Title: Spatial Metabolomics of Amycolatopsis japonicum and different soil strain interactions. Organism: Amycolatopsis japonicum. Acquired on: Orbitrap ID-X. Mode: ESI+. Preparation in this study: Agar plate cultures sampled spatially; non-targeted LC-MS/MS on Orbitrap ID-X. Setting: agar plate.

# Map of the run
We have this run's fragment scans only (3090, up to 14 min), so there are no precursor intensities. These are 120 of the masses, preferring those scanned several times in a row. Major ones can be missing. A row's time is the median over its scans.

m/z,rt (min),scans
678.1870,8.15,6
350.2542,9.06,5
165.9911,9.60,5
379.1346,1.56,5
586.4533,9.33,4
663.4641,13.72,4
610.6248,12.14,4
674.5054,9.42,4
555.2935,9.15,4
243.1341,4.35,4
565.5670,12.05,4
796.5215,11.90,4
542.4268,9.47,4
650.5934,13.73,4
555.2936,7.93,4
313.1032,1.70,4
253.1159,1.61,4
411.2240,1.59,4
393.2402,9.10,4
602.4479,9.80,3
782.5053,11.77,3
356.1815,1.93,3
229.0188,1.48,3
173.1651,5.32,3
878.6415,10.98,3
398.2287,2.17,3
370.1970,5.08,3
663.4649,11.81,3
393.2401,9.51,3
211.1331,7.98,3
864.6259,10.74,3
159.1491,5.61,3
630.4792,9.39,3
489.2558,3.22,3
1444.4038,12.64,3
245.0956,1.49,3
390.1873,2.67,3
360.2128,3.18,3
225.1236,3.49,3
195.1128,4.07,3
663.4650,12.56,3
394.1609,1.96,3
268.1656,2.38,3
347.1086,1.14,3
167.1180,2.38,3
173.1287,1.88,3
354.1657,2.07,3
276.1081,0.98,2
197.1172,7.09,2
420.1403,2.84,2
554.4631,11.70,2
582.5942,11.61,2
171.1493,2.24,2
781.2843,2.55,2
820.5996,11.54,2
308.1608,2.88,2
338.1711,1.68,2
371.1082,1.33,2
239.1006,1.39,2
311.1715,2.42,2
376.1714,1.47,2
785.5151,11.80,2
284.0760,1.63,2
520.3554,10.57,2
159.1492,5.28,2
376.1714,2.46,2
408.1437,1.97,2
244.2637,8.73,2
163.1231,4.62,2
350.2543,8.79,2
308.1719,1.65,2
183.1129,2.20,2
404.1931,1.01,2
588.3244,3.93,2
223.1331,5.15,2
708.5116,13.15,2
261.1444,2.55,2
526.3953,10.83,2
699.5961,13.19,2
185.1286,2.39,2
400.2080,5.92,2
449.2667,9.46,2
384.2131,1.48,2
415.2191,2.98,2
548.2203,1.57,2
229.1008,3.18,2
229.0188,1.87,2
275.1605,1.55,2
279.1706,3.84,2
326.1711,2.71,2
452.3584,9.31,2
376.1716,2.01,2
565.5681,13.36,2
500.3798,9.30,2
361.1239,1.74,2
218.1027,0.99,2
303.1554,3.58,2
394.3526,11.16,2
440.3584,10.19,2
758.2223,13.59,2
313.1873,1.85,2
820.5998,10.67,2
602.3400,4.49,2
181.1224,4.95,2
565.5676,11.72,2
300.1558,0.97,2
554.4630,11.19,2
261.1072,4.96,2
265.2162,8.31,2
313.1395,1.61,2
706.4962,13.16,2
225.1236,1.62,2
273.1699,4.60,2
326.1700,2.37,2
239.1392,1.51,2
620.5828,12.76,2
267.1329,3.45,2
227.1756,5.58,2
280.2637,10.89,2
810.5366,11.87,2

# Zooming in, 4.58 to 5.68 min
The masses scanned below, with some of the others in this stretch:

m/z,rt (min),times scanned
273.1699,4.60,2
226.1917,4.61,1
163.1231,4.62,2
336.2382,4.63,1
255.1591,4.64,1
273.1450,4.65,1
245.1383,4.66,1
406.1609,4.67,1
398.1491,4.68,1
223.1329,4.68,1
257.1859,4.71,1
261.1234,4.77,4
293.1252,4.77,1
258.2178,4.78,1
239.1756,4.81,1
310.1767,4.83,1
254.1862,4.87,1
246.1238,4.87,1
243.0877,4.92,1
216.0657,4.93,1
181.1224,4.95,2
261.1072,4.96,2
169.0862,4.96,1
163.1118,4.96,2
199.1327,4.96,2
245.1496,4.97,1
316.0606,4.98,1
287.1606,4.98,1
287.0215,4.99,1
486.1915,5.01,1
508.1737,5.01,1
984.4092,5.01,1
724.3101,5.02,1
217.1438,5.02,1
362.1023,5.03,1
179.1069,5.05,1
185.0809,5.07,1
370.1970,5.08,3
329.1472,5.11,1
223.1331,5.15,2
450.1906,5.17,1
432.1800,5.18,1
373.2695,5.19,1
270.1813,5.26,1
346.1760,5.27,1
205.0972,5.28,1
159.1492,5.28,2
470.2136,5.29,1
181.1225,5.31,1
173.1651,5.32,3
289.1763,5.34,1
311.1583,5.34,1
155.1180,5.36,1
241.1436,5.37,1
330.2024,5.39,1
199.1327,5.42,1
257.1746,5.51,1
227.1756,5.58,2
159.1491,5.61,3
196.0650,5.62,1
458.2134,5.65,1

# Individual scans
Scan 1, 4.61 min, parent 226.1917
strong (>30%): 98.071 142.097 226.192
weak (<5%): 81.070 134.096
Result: Best ion formula, uncertain: C12H24N3O+.
Fragment ions: m/z 226.192 C12H24N3O+ precursor | m/z 142.097 C6H12N3O+ (loss of C6H12) | m/z 98.071 C4H8N3+ | m/z 81.070 C6H9+

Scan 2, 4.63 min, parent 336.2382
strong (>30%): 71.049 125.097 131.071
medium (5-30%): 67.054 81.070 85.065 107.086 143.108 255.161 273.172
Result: Low-mass fragments fit 85.065 C5H9O+, 81.070 C6H9+, 71.049 C4H7O+, 67.054 C5H7+.

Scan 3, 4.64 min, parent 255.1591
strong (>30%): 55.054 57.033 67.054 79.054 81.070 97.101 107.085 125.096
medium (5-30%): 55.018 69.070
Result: The ion is C14H23O4+. Another ion of the same compound would help confirm this.
Fragment ions: m/z 125.096 C8H13O+ | m/z 107.085 C8H11+ | m/z 97.101 C7H13+ | m/z 81.070 C6H9+ | m/z 79.054 C6H7+ | m/z 69.070 C5H9+ | m/z 67.054 C5H7+ | m/z 57.033 C3H5O+ | m/z 55.054 C4H7+ | m/z 55.018 C3H3O+

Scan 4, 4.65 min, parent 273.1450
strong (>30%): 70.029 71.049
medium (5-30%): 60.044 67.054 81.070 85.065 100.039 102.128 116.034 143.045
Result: Level 4: C12H20N2O5 | [M+H]+.
Fragment ions: m/z 143.045 C5H7N2O3+ | m/z 116.034 C4H6NO3+ | m/z 102.128 C6H16N+ | m/z 100.039 C4H6NO2+ | m/z 85.065 C5H9O+ | m/z 81.070 C6H9+ | m/z 71.049 C4H7O+ | m/z 70.029 C3H4NO+ | m/z 67.054 C5H7+ | m/z 60.044 C2H6NO+

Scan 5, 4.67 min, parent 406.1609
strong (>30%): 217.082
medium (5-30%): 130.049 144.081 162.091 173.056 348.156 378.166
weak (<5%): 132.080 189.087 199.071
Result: The ion is C19H24N3O7+.
Fragment ions: m/z 378.166 C18H24N3O6+ (loss of CO) | m/z 348.156 C17H22N3O5+ (loss of C2H2O2) | m/z 217.082 C8H13N2O5+ | m/z 199.071 C8H11N2O4+ | m/z 189.087 C7H13N2O4+ | m/z 173.056 C6H9N2O4+ | m/z 162.091 C10H12NO+ | m/z 144.081 C10H10N+ | m/z 132.080 C9H10N+ | m/z 130.049 C5H8NO3+

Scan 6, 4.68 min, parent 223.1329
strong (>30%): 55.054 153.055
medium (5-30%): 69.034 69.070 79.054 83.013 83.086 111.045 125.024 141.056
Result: The ion is C13H19O3+.
Fragment ions: m/z 125.024 C6H5O3+ (loss of C7H14) | m/z 111.045 C6H7O2+ | m/z 83.086 C6H11+ | m/z 83.013 C4H3O2+ | m/z 79.054 C6H7+ | m/z 69.070 C5H9+ | m/z 69.034 C4H5O+ | m/z 55.054 C4H7+

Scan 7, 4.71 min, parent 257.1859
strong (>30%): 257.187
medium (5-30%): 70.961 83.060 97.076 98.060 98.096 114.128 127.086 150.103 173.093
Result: The ion is C13H25N2O3+.
Fragment ions: m/z 257.187 C13H25N2O3+ precursor | m/z 150.103 C10H14O+• | m/z 127.086 C6H11N2O+ | m/z 114.128 C7H16N+ | m/z 98.096 C6H12N+ | m/z 98.060 C5H8NO+ | m/z 97.076 C5H9N2+ | m/z 83.060 C4H7N2+

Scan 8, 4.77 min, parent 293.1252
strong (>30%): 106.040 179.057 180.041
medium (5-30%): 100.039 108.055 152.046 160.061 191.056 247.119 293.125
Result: Best ion formula, uncertain: C13H17N4O4+.
Fragment ions: m/z 293.125 C13H17N4O4+ precursor | m/z 247.119 C12H15N4O2+ (loss of CH2O2) | m/z 191.056 C8H7N4O2+ | m/z 180.041 C7H6N3O3+ | m/z 179.057 C7H7N4O2+ | m/z 160.061 C6H10NO4+ | m/z 152.046 C6H6N3O2+ | m/z 108.055 C5H6N3+ | m/z 106.040 C5H4N3+ | m/z 100.039 C4H6NO2+

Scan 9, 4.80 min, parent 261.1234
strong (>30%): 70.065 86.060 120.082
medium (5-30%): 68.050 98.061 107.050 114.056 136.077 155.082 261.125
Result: Ion C14H17N2O3+, likely [M+H]+ of C14H16N2O3; structure open. This scan alone may not settle the call.
Fragment ions: m/z 261.125 C14H17N2O3+ precursor | m/z 155.082 C7H11N2O2+ | m/z 136.077 C8H10NO+ | m/z 120.082 C8H10N+ | m/z 114.056 C5H8NO2+ | m/z 107.050 C7H7O+ | m/z 98.061 C5H8NO+ | m/z 86.060 C4H8NO+ | m/z 70.065 C4H8N+ | m/z 68.050 C4H6N+
Candidates for C14H16N2O3 [M+H]+, with the chance of each: 0.11 cyclo(Phe-4-Hyp), O=C1C(Cc2ccccc2)N=C(O)C2CC(O)CN12 | 0.06 cyclo(tyrosyl-prolyl), O=C1NC(Cc2ccc(O)cc2)C(=O)N2CCCC12 | 0.06 cyclo(-L-Phe-D-6-Hyp), O=C1C(Cc2ccccc2)N=C(O)C2(O)CCCN12 | 0.77 none of these

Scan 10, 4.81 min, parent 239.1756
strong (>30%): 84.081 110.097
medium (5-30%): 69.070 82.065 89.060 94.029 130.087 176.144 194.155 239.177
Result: Ion C13H23N2O2+, likely [M+H]+ of C13H22N2O2; structure open.
Fragment ions: m/z 239.177 C13H23N2O2+ precursor | m/z 130.087 C6H12NO2+ | m/z 110.097 C7H12N+ | m/z 94.029 C5H4NO+ | m/z 84.081 C5H10N+ | m/z 82.065 C5H8N+ | m/z 69.070 C5H9+

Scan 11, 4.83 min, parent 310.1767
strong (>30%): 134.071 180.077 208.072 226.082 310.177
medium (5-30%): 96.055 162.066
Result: Ion C15H24N3O4+, likely [M+H]+ of C15H23N3O4; structure open. Class: Carboxylic acids and derivatives.
Fragment ions: m/z 310.177 C15H24N3O4+ precursor | m/z 226.082 C9H12N3O4+ (loss of C6H12) | m/z 208.072 C9H10N3O3+ | m/z 180.077 C8H10N3O2+ | m/z 162.066 C8H8N3O+ | m/z 134.071 C7H8N3+ | m/z 96.055 C4H6N3+

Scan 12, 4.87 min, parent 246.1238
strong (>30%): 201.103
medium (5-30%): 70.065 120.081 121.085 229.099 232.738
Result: Ion C13H16N3O2+, likely [M+H]+ of C13H15N3O2; structure open.
Fragment ions: m/z 201.103 C12H13N2O+ (loss of CH3NO) | m/z 120.081 C8H10N+ | m/z 70.065 C4H8N+

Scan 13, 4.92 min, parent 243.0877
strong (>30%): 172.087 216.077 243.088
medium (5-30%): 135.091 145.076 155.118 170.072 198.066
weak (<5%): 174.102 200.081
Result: Neutral formula C12H10N4O2 ([M+H]+); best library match lumichrome, SMILES Cc1cc2nc3nc(O)nc(O)c3nc2cc1C.
Fragment ions: m/z 243.088 C12H11N4O2+ precursor | m/z 216.077 C11H10N3O2+ (loss of HCN) | m/z 200.081 C11H10N3O+ (loss of HNCO) | m/z 198.066 C11H8N3O+ (loss of CH3NO) | m/z 172.087 C10H10N3+ (loss of C2HNO2) | m/z 145.076 C9H9N2+ (loss of C3H2N2O2)

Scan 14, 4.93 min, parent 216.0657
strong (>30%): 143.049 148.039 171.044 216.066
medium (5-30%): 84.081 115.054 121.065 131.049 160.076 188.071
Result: Ion C12H10NO3+, likely [M+H]+ of C12H9NO3; structure open.
Fragment ions: m/z 216.066 C12H10NO3+ precursor | m/z 188.071 C11H10NO2+ (loss of CO) | m/z 171.044 C11H7O2+ (loss of CH3NO) | m/z 160.076 C10H10NO+ (loss of C2O2) | m/z 148.039 C8H6NO2+ (loss of C4H4O) | m/z 143.049 C10H7O+ (loss of C2H3NO2) | m/z 131.049 C9H7O+ (loss of C3H3NO2) | m/z 115.054 C9H7+

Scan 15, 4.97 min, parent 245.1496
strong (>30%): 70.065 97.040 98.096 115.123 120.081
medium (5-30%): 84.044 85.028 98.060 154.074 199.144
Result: The ion is C11H21N2O4+.
Fragment ions: m/z 199.144 C10H19N2O2+ (loss of CH2O2) | m/z 154.074 C7H10N2O2+• | m/z 120.081 C8H10N+ | m/z 115.123 C6H15N2+ | m/z 98.096 C6H12N+ | m/z 98.060 C5H8NO+ | m/z 97.040 C4H5N2O+ | m/z 85.028 C4H5O2+ | m/z 84.044 C4H6NO+ | m/z 70.065 C4H8N+
Candidates for C11H20N2O4 [M+H]+, with the chance of each: 0.12 CCCCCCN=NC(CCC(=O)O)C(=O)O (in silico) | 0.88 none of these

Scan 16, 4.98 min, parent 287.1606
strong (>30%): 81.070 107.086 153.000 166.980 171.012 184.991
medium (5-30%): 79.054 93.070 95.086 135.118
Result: Low-mass fragments fit 95.086 C7H11+, 93.070 C7H9+, 81.070 C6H9+, 79.054 C6H7+.

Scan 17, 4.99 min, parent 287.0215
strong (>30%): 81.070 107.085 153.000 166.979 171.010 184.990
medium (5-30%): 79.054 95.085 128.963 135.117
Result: Formula candidates: C11H11O7S+, score 0.53. Top candidate: [M+H]+ of C11H10O7S. Assuming C11H11O7S+: fragments: 184.990 C7H5O4S+, 171.010 C7H7O3S+, 153.000 C7H5O2S+, 128.963 C4HO3S+, 107.085 C8H11+, 79.054 C6H7+.

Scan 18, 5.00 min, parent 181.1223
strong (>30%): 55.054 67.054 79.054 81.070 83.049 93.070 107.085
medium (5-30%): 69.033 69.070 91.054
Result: The ion is C11H17O2+.
Fragment ions: m/z 107.085 C8H11+ (loss of C3H6O2) | m/z 93.070 C7H9+ (loss of C4H8O2) | m/z 91.054 C7H7+ (loss of C4H10O2) | m/z 83.049 C5H7O+ (loss of C6H10O) | m/z 81.070 C6H9+ | m/z 79.054 C6H7+ | m/z 69.070 C5H9+ | m/z 69.033 C4H5O+ | m/z 67.054 C5H7+ | m/z 55.054 C4H7+

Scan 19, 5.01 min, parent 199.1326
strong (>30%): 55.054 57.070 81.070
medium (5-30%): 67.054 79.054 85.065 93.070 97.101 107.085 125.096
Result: The ion is C11H19O3+.
Fragment ions: m/z 125.096 C8H13O+ (loss of C3H6O2) | m/z 107.085 C8H11+ (loss of C3H8O3) | m/z 97.101 C7H13+ | m/z 93.070 C7H9+ | m/z 85.065 C5H9O+ | m/z 81.070 C6H9+ | m/z 79.054 C6H7+ | m/z 67.054 C5H7+ | m/z 57.070 C4H9+ | m/z 55.054 C4H7+

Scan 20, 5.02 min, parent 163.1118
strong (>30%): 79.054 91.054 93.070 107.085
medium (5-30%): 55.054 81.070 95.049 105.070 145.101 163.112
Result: The ion is C11H15O+.
Fragment ions: m/z 163.112 C11H15O+ precursor | m/z 145.101 C11H13+ (loss of H2O) | m/z 107.085 C8H11+ (loss of C3H4O) | m/z 105.070 C8H9+ (loss of C3H6O) | m/z 95.049 C6H7O+ (loss of C5H8) | m/z 93.070 C7H9+ (loss of C4H6O) | m/z 91.054 C7H7+ (loss of C4H8O) | m/z 81.070 C6H9+ (loss of C5H6O) | m/z 79.054 C6H7+ (loss of C5H8O) | m/z 55.054 C4H7+

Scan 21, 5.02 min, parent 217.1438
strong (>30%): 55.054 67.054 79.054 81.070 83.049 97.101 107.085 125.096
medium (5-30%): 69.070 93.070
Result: Tentatively the lipid MG 8:0;O (C11H22O5, [M+H-H2O]+).
Fragment ions: m/z 125.096 C8H13O+ (loss of C3H8O3) | m/z 107.085 C8H11+ | m/z 97.101 C7H13+ | m/z 93.070 C7H9+ | m/z 83.049 C5H7O+ | m/z 81.070 C6H9+ | m/z 79.054 C6H7+ | m/z 69.070 C5H9+ | m/z 67.054 C5H7+ | m/z 55.054 C4H7+

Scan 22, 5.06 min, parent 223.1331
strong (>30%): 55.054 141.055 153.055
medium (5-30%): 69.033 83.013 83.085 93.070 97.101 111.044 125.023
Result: The ion is C13H19O3+.
Fragment ions: m/z 153.055 C8H9O3+ (loss of C5H10) | m/z 141.055 C7H9O3+ (loss of C6H10) | m/z 125.023 C6H5O3+ (loss of C7H14) | m/z 111.044 C6H7O2+ | m/z 97.101 C7H13+ | m/z 93.070 C7H9+ | m/z 83.085 C6H11+ | m/z 83.013 C4H3O2+ | m/z 69.033 C4H5O+ | m/z 55.054 C4H7+

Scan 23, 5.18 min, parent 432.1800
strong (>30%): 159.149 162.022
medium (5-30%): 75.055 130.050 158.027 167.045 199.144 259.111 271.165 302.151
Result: Formula candidates: C18H30N3O7S+, score 0.65. Top candidate: [M+H]+ of C18H29N3O7S. Assuming C18H30N3O7S+: fragments: 271.165 C13H23N2O4+, 259.111 C11H19N2O3S+, 199.144 C10H19N2O2+, 167.045 C7H7N2O3+, 162.022 C5H8NO3S+, 159.149 C8H19N2O+, 158.027 C6H8NO2S+, 130.050 C5H8NO3+, 75.055 C2H7N2O+.

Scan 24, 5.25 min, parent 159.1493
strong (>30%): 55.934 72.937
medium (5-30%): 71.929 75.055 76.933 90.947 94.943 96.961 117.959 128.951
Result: Ion C8H19N2O+, likely [M+H]+ of C8H18N2O; structure open. Some main peaks are unassigned, so the spectrum may be mixed.

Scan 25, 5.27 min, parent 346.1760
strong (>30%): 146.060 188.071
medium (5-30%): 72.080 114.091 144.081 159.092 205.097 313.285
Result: Ion C18H24N3O4+, likely [M+H]+ of C18H23N3O4; structure open.
Fragment ions: m/z 205.097 C11H13N2O2+ | m/z 188.071 C11H10NO2+ | m/z 159.092 C10H11N2+ | m/z 146.060 C9H8NO+ | m/z 144.081 C10H10N+ | m/z 114.091 C6H12NO+ | m/z 72.080 C4H10N+
Candidates for C18H23N3O4 [M+H]+, with the chance of each: 0.16 CC(=O)NC(C(=O)NC(Cc1c[nH]c2ccccc12)C(=O)O)C(C)C (in silico) | 0.84 none of these

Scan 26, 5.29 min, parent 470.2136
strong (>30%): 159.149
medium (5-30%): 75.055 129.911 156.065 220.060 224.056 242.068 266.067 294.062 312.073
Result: Low-mass fragments fit 159.149 C8H19N2O+, 156.065 C7H10NO3+, 75.055 C2H7N2O+.

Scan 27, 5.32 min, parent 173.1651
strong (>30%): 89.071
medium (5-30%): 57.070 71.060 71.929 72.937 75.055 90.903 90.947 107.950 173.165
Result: Best ion formula, uncertain: C9H21N2O+.
Fragment ions: m/z 173.165 C9H21N2O+ precursor | m/z 89.071 C3H9N2O+ (loss of C6H12) | m/z 75.055 C2H7N2O+ (loss of C7H14) | m/z 71.060 C3H7N2+ | m/z 57.070 C4H9+

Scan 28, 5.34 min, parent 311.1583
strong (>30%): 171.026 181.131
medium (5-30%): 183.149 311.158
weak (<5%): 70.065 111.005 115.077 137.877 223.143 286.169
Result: The ion is C13H24N2NaO5+.
Fragment ions: m/z 311.158 C13H24N2NaO5+ precursor | m/z 183.149 C10H19N2O+ | m/z 181.131 C8H18N2NaO+ | m/z 171.026 C5H8NaO5+ | m/z 111.005 C3H4NaO3+

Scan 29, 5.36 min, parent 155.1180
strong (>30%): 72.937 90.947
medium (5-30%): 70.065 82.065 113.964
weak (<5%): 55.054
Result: Best ion formula, uncertain: C8H15N2O+. Some main peaks are unassigned, so the spectrum may be mixed.

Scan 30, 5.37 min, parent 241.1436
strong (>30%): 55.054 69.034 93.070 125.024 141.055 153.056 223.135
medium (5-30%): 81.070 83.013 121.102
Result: Ion C13H21O4+, likely [M+H]+ of C13H20O4; structure open.
Fragment ions: m/z 141.055 C7H9O3+ | m/z 125.024 C6H5O3+ | m/z 121.102 C9H13+ | m/z 93.070 C7H9+ | m/z 83.013 C4H3O2+ | m/z 81.070 C6H9+ | m/z 69.034 C4H5O+ | m/z 55.054 C4H7+
Candidates for C13H20O4 [M+H]+, with the chance of each: 0.11 Violapyrone L, Cc1c(O)cc(CCCC(O)C(C)C)oc1=O | 0.04 Violapyrone F, Cc1c(O)cc(CCCCC(C)(C)O)oc1=O | 0.85 none of these

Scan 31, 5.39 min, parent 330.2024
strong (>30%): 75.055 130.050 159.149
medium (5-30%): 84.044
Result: Ion C15H28N3O5+, likely [M+H]+ of C15H27N3O5; structure open.
Fragment ions: m/z 159.149 C8H19N2O+ | m/z 130.050 C5H8NO3+ | m/z 84.044 C4H6NO+ | m/z 75.055 C2H7N2O+

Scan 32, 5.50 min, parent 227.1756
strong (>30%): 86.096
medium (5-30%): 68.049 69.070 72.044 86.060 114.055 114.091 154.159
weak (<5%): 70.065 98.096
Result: The ion is C12H23N2O2+. Class: Carboxylic acids and derivatives.
Fragment ions: m/z 154.159 C10H20N+ (loss of C2H3NO2) | m/z 114.091 C6H12NO+ | m/z 114.055 C5H8NO2+ | m/z 98.096 C6H12N+ | m/z 86.096 C5H12N+ | m/z 86.060 C4H8NO+ | m/z 72.044 C3H6NO+ | m/z 70.065 C4H8N+ | m/z 69.070 C5H9+ | m/z 68.049 C4H6N+

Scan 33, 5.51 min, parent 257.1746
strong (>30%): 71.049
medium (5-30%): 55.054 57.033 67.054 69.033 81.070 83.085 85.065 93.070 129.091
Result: The ion is C14H25O4+.
Fragment ions: m/z 129.091 C7H13O2+ | m/z 93.070 C7H9+ | m/z 85.065 C5H9O+ | m/z 83.085 C6H11+ | m/z 81.070 C6H9+ | m/z 71.049 C4H7O+ | m/z 69.033 C4H5O+ | m/z 67.054 C5H7+ | m/z 57.033 C3H5O+ | m/z 55.054 C4H7+

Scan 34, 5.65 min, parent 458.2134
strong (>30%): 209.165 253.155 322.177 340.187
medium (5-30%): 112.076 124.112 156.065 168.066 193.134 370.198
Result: Formula candidates: C20H32N3O9+, score 0.59. Top candidate: [M+H]+ of C20H31N3O9. Assuming C20H32N3O9+: fragment formulas: 340.187 C16H26N3O5+, 322.177 C16H24N3O4+, 253.155 C13H21N2O3+, 209.165 C12H21N2O+, 193.134 C11H17N2O+, 168.066 C8H10NO3+, 156.065 C7H10NO3+, 124.112 C8H14N+, 112.076 C6H10NO+.

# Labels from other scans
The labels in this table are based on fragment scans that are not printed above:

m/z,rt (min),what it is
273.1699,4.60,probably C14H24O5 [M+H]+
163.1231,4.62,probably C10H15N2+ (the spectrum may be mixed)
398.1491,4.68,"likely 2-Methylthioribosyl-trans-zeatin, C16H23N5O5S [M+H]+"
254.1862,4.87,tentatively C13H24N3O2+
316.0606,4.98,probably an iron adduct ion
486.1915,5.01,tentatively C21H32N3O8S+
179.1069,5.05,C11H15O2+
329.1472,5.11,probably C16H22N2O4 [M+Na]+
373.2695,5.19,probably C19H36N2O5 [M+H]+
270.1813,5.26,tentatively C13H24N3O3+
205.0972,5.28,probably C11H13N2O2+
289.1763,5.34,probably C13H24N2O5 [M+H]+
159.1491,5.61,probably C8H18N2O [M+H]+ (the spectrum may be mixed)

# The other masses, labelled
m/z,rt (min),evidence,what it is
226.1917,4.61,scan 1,tentatively C12H24N3O+
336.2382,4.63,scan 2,unassigned
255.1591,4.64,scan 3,probably C14H23O4+
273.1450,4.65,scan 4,probably C12H20N2O5 [M+H]+
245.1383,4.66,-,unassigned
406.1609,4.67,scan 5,C19H24N3O7+
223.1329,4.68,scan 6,C13H19O3+
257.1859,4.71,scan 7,C13H25N2O3+
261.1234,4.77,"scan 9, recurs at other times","probably C14H16N2O3 [M+H]+ (perhaps background, or a peak's tail)"
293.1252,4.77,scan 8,tentatively C13H17N4O4+
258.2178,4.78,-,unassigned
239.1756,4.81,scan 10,probably C13H22N2O2 [M+H]+
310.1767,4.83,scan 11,probably C15H23N3O4 [M+H]+
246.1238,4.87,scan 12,probably C13H15N3O2 [M+H]+
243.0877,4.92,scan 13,"putatively lumichrome, C12H10N4O2 [M+H]+"
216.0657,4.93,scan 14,probably C12H9NO3 [M+H]+
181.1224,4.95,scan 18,C11H17O2+
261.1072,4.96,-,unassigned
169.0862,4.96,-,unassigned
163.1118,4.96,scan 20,C11H15O+
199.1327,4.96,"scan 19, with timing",probably [M+H-2H2O]+ of the molecule that gives 217.1438 (tentatively MG 8:0;O)
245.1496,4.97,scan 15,C11H21N2O4+
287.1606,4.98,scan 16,unassigned
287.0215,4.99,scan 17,unassigned
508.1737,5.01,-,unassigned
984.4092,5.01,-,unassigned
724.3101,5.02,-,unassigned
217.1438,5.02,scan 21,"tentatively MG 8:0;O, C11H22O5 [M+H-H2O]+"
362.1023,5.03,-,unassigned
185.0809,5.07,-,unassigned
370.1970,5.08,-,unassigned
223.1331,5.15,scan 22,C13H19O3+
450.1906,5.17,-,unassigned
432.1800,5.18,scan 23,unassigned
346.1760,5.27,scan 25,probably C18H23N3O4 [M+H]+
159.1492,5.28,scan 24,probably C8H18N2O [M+H]+ (the spectrum may be mixed)
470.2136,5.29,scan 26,unassigned
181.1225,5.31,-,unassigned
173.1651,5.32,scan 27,tentatively C9H21N2O+
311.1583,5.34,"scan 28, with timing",probably [M+Na]+ of the molecule that gives 289.1763 (C13H24N2O5)
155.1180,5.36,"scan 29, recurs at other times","tentatively C8H15N2O+ (the spectrum may be mixed) (perhaps background, or a peak's tail)"
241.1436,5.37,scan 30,probably C13H20O4 [M+H]+
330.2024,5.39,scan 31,probably C15H27N3O5 [M+H]+
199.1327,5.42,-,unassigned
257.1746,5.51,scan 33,C14H25O4+
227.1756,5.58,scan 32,C12H23N2O2+
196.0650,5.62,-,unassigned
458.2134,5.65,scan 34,unassigned

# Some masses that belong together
- At 5.02 min, 2 masses probably come from one molecule, tentatively MG 8:0;O (C11H22O5): 217.1438 [M+H-H2O]+ and 199.1327 [M+H-2H2O]+.
- At 5.34 min, 2 masses probably come from one molecule, C13H24N2O5: 289.1763 [M+H]+ and 311.1583 [M+Na]+.